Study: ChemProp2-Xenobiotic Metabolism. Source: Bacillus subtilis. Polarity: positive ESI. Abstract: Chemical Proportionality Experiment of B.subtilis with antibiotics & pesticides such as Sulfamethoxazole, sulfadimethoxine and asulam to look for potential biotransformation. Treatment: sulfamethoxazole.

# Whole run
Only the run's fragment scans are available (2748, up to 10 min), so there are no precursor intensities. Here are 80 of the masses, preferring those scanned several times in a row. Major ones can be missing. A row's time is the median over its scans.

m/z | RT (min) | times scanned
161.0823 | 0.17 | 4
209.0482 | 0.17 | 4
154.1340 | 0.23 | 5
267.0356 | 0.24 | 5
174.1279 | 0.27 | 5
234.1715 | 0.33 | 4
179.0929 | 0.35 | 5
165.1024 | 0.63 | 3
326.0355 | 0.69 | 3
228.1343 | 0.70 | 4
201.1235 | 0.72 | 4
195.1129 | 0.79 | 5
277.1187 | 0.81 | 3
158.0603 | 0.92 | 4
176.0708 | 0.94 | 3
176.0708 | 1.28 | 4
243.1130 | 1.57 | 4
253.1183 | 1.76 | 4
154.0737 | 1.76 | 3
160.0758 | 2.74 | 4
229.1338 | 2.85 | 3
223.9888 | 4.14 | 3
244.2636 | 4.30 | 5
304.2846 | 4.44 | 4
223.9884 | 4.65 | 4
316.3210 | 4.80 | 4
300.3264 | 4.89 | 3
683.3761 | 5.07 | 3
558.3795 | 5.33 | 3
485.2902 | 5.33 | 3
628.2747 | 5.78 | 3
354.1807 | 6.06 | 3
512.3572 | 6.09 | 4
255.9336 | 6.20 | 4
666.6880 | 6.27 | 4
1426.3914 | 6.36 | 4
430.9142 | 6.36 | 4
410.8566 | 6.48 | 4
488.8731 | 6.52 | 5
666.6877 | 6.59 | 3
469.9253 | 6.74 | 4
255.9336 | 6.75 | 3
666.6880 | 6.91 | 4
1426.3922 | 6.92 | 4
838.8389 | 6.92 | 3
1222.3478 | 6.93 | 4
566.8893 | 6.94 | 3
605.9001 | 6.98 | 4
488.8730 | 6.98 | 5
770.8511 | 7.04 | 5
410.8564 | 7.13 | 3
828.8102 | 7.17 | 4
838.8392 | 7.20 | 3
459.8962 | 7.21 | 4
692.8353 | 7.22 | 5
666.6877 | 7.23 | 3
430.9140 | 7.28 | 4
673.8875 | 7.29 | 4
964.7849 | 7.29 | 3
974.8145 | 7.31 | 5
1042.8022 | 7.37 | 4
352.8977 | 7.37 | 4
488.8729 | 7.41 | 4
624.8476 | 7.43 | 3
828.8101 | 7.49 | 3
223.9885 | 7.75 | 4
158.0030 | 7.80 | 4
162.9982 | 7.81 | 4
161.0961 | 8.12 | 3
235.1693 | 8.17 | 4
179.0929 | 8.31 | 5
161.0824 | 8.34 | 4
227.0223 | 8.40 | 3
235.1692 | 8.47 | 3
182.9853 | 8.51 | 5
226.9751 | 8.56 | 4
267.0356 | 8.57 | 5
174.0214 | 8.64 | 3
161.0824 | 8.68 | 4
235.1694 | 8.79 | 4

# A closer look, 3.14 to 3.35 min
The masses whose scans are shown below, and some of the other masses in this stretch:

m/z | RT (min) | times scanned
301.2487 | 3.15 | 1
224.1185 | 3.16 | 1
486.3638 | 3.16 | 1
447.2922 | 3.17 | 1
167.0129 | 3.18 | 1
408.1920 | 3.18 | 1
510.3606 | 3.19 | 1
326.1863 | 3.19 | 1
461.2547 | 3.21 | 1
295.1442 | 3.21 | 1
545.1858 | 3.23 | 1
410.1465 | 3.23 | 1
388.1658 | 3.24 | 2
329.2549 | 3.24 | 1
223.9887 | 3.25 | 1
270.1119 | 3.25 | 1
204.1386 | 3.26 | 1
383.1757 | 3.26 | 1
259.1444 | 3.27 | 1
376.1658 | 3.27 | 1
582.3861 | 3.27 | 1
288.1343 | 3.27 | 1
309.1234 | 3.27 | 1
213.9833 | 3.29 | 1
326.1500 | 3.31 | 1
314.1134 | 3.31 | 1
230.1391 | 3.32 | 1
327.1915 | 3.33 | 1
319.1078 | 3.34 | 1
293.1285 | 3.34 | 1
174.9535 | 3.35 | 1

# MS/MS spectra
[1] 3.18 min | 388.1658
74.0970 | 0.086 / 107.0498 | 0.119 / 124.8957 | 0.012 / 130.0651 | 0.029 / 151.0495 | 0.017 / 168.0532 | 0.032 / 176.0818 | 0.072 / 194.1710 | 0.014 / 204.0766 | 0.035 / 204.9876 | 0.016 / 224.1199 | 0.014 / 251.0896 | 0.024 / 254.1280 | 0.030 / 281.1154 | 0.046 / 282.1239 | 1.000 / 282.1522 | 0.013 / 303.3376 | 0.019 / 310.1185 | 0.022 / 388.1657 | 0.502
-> Ion formula probably C23H22N3O3+. Estimated probability 0.83.
Peak assignments: 388.1657: C23H22N3O3+ precursor; 282.1239: C16H16N3O2+ (C7H6O lost); 176.0818: C9H10N3O+; 107.0498: C7H7O+; 74.0970: C4H12N+

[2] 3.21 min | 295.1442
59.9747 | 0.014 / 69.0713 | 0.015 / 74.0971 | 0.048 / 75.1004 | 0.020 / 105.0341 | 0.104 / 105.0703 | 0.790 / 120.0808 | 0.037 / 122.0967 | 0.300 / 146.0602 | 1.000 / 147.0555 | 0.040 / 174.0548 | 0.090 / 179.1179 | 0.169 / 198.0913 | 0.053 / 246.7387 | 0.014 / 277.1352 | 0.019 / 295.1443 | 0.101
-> Ion C18H19N2O2+, likely [M+H]+ of C18H18N2O2; structure open. Estimated probability 0.98. Likely class: Indoles and derivatives.
Ranked candidates for C18H18N2O2 [M+H]+: O=C(Cc1c[nH]c2ccc(O)cc12)NCCc1ccccc1 (in silico), p=0.21; something else, p=0.79
Peak assignments: 295.1443: C18H19N2O2+ precursor; 198.0913: C13H12NO+ (C5H7NO lost); 179.1179: C10H15N2O+ (C8H4O lost); 174.0548: C10H8NO2+ (C8H11N lost); 147.0555: C8H7N2O+ (C10H12O lost); 146.0602: C9H8NO+ (C9H11NO lost); 122.0967: C8H12N+ (C10H7NO2 lost); 105.0703: C8H9+ (C10H10N2O2 lost); 105.0341: C7H5O+ (C11H14N2O lost); 74.0971: C4H12N+

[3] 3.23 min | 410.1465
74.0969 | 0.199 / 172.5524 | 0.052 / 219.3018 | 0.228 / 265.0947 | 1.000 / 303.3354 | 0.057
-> Ion formula probably C23H21N3NaO3+. Another ion of the same compound would help confirm this. Estimated probability 0.64.
Peak assignments: 265.0947: C14H14N2NaO2+ (C9H7NO lost); 74.0969: C4H12N+

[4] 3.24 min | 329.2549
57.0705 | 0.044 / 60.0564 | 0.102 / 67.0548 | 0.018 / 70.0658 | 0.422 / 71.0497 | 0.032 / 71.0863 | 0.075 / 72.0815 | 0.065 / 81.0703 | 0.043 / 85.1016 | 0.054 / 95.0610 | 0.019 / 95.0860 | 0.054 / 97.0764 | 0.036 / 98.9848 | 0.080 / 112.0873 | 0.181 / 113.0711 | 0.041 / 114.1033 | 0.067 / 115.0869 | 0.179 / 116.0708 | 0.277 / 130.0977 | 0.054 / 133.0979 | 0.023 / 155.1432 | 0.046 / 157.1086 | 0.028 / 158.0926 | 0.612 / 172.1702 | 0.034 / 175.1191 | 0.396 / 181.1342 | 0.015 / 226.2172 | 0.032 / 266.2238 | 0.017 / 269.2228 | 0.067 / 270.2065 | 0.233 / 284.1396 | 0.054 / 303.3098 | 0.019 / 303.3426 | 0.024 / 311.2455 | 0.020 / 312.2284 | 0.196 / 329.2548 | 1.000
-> [M+H]+, C16H32N4O3, CCCCCCCCCC(=O)NC(CCCN=C(N)N)C(=O)O, C10:0 N-Acyl Arginine [level 2].
Peak assignments: 329.2548: C16H33N4O3+ precursor; 312.2284: C16H30N3O3+ (NH3 lost); 311.2455: C16H31N4O2+ (H2O lost); 270.2065: C15H28NO3+ from *CCCC(NC(=O)CCCCCCCCC)C(=O)O; 269.2228: C15H29N2O2+ (CH4N2O lost); 266.2238: C15H28N3O+ (CH5NO2 lost); 226.2172: C14H28NO+ (C2H5N3O2 lost); 175.1191: C6H15N4O2+ from *NC(CCCN=C(N)N)C(=O)O; 172.1702: C10H22NO+ from *NC(=O)CCCCCCCCC; 158.0926: C6H12N3O2+ from *C(CCCN=C(N)N)C(=O)O; 157.1086: C6H13N4O+ (C10H20O2 lost); 155.1432: C10H19O+ from *C(=O)CCCCCCCCC; 130.0977: C5H12N3O+ (C11H21NO2 lost); 116.0708: C5H10NO2+; 115.0869: C5H11N2O+; 114.1033: C5H12N3+; 113.0711: C5H9N2O+; 112.0873: C5H10N3+; 97.0764: C5H9N2+; 95.0860: C7H11+; 95.0610: C5H7N2+; 85.1016: C6H13+ from *CCCCCC; 81.0703: C6H9+; 72.0815: C4H10N+; 71.0863: C5H11+ from *CCCCC; 71.0497: C4H7O+; 70.0658: C4H8N+; 57.0705: C4H9+ from *CCCC

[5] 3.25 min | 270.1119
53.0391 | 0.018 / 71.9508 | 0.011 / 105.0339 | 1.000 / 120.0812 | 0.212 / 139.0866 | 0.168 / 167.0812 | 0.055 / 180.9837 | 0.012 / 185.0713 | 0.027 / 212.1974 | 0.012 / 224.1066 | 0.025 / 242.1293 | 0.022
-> Likely N-Benzoyl-l-phenylalanine, O=C(NC(Cc1ccccc1)C(=O)O)c1ccccc1 (C16H15NO3, [M+H]+). Estimated probability 0.87.
Ranked candidates for C16H15NO3 [M+H]+: N-Benzoyl-l-phenylalanine, O=C(NC(Cc1ccccc1)C(=O)O)c1ccccc1, p=0.87; something else, p=0.13
Peak assignments: 120.0812: C8H10N+ phenylalanine immonium; 105.0339: C7H5O+ benzoyl

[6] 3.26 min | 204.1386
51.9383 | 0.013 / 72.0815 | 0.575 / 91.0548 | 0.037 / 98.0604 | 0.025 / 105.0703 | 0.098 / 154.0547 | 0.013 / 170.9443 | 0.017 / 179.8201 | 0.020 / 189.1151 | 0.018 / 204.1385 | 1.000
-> Ion formula C13H18NO+; adduct and structure open. Estimated probability 1.00.
Ranked candidates for C13H17NO [M+H]+: 3-phenyl-1-(pyrrolidin-1-yl)propan-1-one, O=C(CCc1ccccc1)N1CCCC1, p=0.46; something else, p=0.54
Peak assignments: 204.1385: C13H18NO+ precursor; 105.0703: C8H9+ (C5H9NO lost); 98.0604: C5H8NO+ (C8H10 lost); 91.0548: C7H7+ (C6H11NO lost); 72.0815: C4H10N+ (C9H8O lost)

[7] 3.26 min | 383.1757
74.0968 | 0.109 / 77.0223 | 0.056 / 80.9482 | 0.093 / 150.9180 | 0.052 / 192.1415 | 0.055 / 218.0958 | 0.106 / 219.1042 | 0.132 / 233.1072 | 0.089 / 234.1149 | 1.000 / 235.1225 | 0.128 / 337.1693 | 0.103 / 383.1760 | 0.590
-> Ion C25H23N2O2+, likely [M+H]+ of C25H22N2O2; structure open. Estimated probability 0.96.
Peak assignments: 383.1760: C25H23N2O2+ precursor; 235.1225: C16H15N2+ (C9H8O2 lost); 234.1149: C16H14N2+•; 233.1072: C16H13N2+ (C9H10O2 lost); 219.1042: C16H13N+•; 74.0968: C4H12N+

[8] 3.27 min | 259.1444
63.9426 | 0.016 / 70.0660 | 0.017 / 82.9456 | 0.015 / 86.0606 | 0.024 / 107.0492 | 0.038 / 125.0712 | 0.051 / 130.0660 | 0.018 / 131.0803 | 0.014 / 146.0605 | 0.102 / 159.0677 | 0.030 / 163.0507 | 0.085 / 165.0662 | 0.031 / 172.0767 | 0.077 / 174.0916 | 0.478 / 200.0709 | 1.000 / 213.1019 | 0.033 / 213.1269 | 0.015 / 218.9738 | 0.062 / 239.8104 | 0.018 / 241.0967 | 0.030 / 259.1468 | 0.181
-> Ion C15H19N2O2+, likely [M+H]+ of C15H18N2O2; structure open. Estimated probability 0.74.
Peak assignments: 259.1468: C15H19N2O2+ precursor; 200.0709: C12H10NO2+ (C3H9N lost); 174.0916: C11H12NO+ (C4H7NO lost); 172.0767: C11H10NO+ (C4H9NO lost); 163.0507: C8H7N2O2+ (C7H12 lost); 146.0605: C9H8NO+ (C6H11NO lost); 125.0712: C6H9N2O+ (C9H10O lost)

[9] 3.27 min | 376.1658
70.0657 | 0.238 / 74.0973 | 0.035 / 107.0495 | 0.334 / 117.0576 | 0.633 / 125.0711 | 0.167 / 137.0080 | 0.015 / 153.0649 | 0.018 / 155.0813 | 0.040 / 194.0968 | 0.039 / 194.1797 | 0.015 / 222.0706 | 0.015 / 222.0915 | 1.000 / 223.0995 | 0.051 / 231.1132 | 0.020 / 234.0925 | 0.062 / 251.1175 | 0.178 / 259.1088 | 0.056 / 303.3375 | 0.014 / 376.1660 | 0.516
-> Ion C22H22N3O3+, likely [M+H]+ of C22H21N3O3; structure open. Estimated probability 0.98.
Peak assignments: 376.1660: C22H22N3O3+ precursor; 259.1088: C14H15N2O3+ (C8H7N lost); 251.1175: C16H15N2O+ (C6H7NO2 lost); 234.0925: C16H12NO+ (C6H10N2O2 lost); 222.0915: C15H12NO+ (C7H10N2O2 lost); 155.0813: C7H11N2O2+; 125.0711: C6H9N2O+; 117.0576: C8H7N+•; 107.0495: C7H7O+; 70.0657: C4H8N+

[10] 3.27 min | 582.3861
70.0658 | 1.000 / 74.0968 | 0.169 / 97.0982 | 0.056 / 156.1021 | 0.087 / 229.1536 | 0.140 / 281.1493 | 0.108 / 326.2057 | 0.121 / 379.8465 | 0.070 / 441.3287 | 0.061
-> By mass alone: 156.1021 C8H14NO2+, 74.0968 C4H12N+. Formula: undetermined. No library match.

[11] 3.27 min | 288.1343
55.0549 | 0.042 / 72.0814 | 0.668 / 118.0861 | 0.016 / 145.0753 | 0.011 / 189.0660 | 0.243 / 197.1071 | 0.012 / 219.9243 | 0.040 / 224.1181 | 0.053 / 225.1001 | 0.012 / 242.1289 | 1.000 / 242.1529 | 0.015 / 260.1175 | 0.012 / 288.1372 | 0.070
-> Ion formula C15H18N3O3+; adduct and structure open. Estimated probability 1.00.
Peak assignments: 288.1372: C15H18N3O3+ precursor; 242.1289: C14H16N3O+ (CH2O2 lost); 224.1181: C14H14N3+ (CH2O2 + H2O lost); 189.0660: C10H9N2O2+ (C5H9NO lost); 72.0814: C4H10N+; 55.0549: C4H7+

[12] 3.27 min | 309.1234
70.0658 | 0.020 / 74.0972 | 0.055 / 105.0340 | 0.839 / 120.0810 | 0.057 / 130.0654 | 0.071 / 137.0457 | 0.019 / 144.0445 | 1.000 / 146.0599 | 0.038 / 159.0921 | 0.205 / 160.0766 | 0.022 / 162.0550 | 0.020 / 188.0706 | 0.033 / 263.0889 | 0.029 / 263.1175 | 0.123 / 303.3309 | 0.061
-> Ion C18H17N2O3+, likely [M+H]+ of C18H16N2O3; structure open. Estimated probability 0.98.
Ranked candidates for C18H16N2O3 [M+H]+: N-Benzoyl-L-Tryptophan, O=C(NC(Cc1c[nH]c2ccccc12)C(=O)O)c1ccccc1, p=0.10; 2-(1H-indole-2-carbonylamino)-3-phenylpropanoic acid, O=C(NC(Cc1ccccc1)C(=O)O)c1cc2ccccc2[nH]1, p=0.05; something else, p=0.85
Peak assignments: 263.1175: C17H15N2O+ (CH2O2 lost); 159.0921: C10H11N2+ (C8H6O3 lost); 144.0445: C9H6NO+ (C9H11NO2 lost); 130.0654: C9H8N+ (C9H9NO3 lost); 120.0810: C8H10N+ (C10H7NO3 lost); 105.0340: C7H5O+

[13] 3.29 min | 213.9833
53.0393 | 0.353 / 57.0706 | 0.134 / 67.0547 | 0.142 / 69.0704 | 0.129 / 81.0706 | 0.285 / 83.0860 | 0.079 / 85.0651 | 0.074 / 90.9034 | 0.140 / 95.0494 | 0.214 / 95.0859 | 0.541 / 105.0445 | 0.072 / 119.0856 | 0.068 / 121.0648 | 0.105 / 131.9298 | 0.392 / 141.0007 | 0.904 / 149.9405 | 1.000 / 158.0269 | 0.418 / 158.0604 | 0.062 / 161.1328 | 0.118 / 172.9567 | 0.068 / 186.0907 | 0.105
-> Likely iron adduct ion: FeC6H9N3Cl+. Estimated probability 0.67.

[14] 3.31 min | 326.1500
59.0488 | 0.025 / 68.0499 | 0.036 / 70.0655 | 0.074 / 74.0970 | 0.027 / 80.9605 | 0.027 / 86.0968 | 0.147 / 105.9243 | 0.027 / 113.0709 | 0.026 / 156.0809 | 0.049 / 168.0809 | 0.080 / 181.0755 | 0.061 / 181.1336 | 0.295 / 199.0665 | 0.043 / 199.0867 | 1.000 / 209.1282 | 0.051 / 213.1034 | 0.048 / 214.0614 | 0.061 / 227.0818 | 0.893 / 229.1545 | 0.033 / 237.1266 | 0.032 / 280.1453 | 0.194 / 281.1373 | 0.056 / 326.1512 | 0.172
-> Likely Cc1nc(C(=O)NC(C(=O)O)C(C)C)cc2c1[nH]c1ccccc12 (C18H19N3O3, [M+H]+). Estimated probability 0.74.
Ranked candidates for C18H19N3O3 [M+H]+: Cc1nc(C(=O)NC(C(=O)O)C(C)C)cc2c1[nH]c1ccccc12, p=0.74; something else, p=0.26
Peak assignments: 326.1512: C18H20N3O3+ precursor; 280.1453: C17H18N3O+ (CH2O2 lost); 227.0818: C13H11N2O2+ (C5H9NO lost); 214.0614: C11H8N3O2+ (C7H12O lost); 213.1034: C13H13N2O+ (C5H7NO2 lost); 199.0867: C12H11N2O+ (C6H9NO2 lost); 181.0755: C12H9N2+ from *c1cc2c([nH]c3ccccc32)c(C)n1; 168.0809: C12H10N+ (C6H10N2O3 lost); 156.0809: C11H10N+ (C7H10N2O3 lost); 86.0968: C5H12N+; 70.0655: C4H8N+

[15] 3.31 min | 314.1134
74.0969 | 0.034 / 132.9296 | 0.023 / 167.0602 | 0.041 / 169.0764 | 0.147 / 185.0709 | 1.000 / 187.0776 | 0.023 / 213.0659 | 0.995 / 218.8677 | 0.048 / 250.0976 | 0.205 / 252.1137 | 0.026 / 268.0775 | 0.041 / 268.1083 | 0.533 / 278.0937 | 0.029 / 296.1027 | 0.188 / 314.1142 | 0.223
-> Tentatively CC(O)C(NC(=O)c1cc2c(cn1)[nH]c1ccccc12)C(=O)O (C16H15N3O4, [M+H]+). Estimated probability 0.65.
Ranked candidates for C16H15N3O4 [M+H]+: CC(O)C(NC(=O)c1cc2c(cn1)[nH]c1ccccc12)C(=O)O, p=0.65; something else, p=0.35
Peak assignments: 314.1142: C16H16N3O4+ precursor; 296.1027: C16H14N3O3+ (H2O lost); 268.1083: C15H14N3O2+ (CH2O2 lost); 250.0976: C15H12N3O+ (CH2O2 + H2O lost); 213.0659: C12H9N2O2+ (C4H7NO2 lost); 185.0709: C11H9N2O+ (C5H7NO3 lost); 169.0764: C11H9N2+ (C5H7NO4 lost); 167.0602: C11H7N2+ (C5H9NO4 lost)

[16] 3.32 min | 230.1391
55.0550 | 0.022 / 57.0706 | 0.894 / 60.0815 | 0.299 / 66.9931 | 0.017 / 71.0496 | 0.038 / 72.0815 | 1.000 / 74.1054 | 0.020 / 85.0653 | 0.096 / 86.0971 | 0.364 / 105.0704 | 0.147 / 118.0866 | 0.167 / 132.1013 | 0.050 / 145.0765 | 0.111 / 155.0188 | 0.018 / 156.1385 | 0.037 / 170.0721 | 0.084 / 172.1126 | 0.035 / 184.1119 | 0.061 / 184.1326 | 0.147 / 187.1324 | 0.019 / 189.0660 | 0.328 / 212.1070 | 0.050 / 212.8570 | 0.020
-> Ion C11H20NO4+, likely [M+H]+ of C11H19NO4; structure open. Estimated probability 0.99.
Ranked candidates for C11H19NO4 [M+H]+: CCC(C)C(=O)C(=O)NC(C(=O)O)C(C)C (in silico), p=0.13; 3-methyl-2-[(4-methyl-2-oxopentanoyl)amino]butanoic acid, CC(C)CC(=O)C(=O)NC(C(=O)O)C(C)C (in silico), p=0.06; something else, p=0.81
Peak assignments: 184.1326: C10H18NO2+ (CH2O2 lost); 132.1013: C6H14NO2+ (C5H6O2 lost); 118.0866: C5H12NO2+ (C6H8O2 lost); 105.0704: C8H9+; 86.0971: C5H12N+ (C6H8O4 lost); 85.0653: C5H9O+ (C6H11NO3 lost); 72.0815: C4H10N+ (C7H10O4 lost); 60.0815: C3H10N+ (C8H10O4 lost); 57.0706: C4H9+ (C7H11NO4 lost)

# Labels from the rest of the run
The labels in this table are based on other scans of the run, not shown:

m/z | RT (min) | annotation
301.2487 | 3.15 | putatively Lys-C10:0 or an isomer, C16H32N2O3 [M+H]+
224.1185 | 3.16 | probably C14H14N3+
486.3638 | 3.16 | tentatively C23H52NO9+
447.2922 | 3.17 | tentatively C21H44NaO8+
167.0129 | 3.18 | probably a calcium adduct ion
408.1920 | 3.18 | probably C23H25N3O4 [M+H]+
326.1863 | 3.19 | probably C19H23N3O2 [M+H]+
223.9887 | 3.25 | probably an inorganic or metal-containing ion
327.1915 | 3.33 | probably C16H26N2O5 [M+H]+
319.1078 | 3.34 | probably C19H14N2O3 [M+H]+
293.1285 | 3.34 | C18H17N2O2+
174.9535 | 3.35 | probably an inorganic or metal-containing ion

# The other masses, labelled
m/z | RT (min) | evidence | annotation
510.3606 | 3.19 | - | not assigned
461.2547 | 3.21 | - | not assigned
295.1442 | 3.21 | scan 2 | probably C18H18N2O2 [M+H]+
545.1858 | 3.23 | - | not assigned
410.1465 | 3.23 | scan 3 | tentatively C23H21N3NaO3+
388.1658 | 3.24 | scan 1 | tentatively C23H22N3O3+
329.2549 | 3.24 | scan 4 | putatively C10:0 N-Acyl Arginine, C16H32N4O3 [M+H]+
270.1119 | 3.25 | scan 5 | likely N-Benzoyl-l-phenylalanine, C16H15NO3 [M+H]+
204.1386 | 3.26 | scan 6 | C13H18NO+
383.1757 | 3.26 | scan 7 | probably C25H22N2O2 [M+H]+
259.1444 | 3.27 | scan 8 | probably C15H18N2O2 [M+H]+
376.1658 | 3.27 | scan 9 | probably C22H21N3O3 [M+H]+
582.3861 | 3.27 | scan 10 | not assigned
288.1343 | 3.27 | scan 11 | C15H18N3O3+
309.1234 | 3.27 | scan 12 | probably C18H16N2O3 [M+H]+
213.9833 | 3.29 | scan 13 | probably an iron adduct ion
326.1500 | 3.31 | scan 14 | likely Cc1nc(C(=O)NC(C(=O)O)C(C)C)cc2c1[nH]c1ccccc12, C18H19N3O3 [M+H]+
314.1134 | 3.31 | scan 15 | tentatively CC(O)C(NC(=O)c1cc2c(cn1)[nH]c1ccccc12)C(=O)O, C16H15N3O4 [M+H]+
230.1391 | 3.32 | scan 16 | probably C11H19NO4 [M+H]+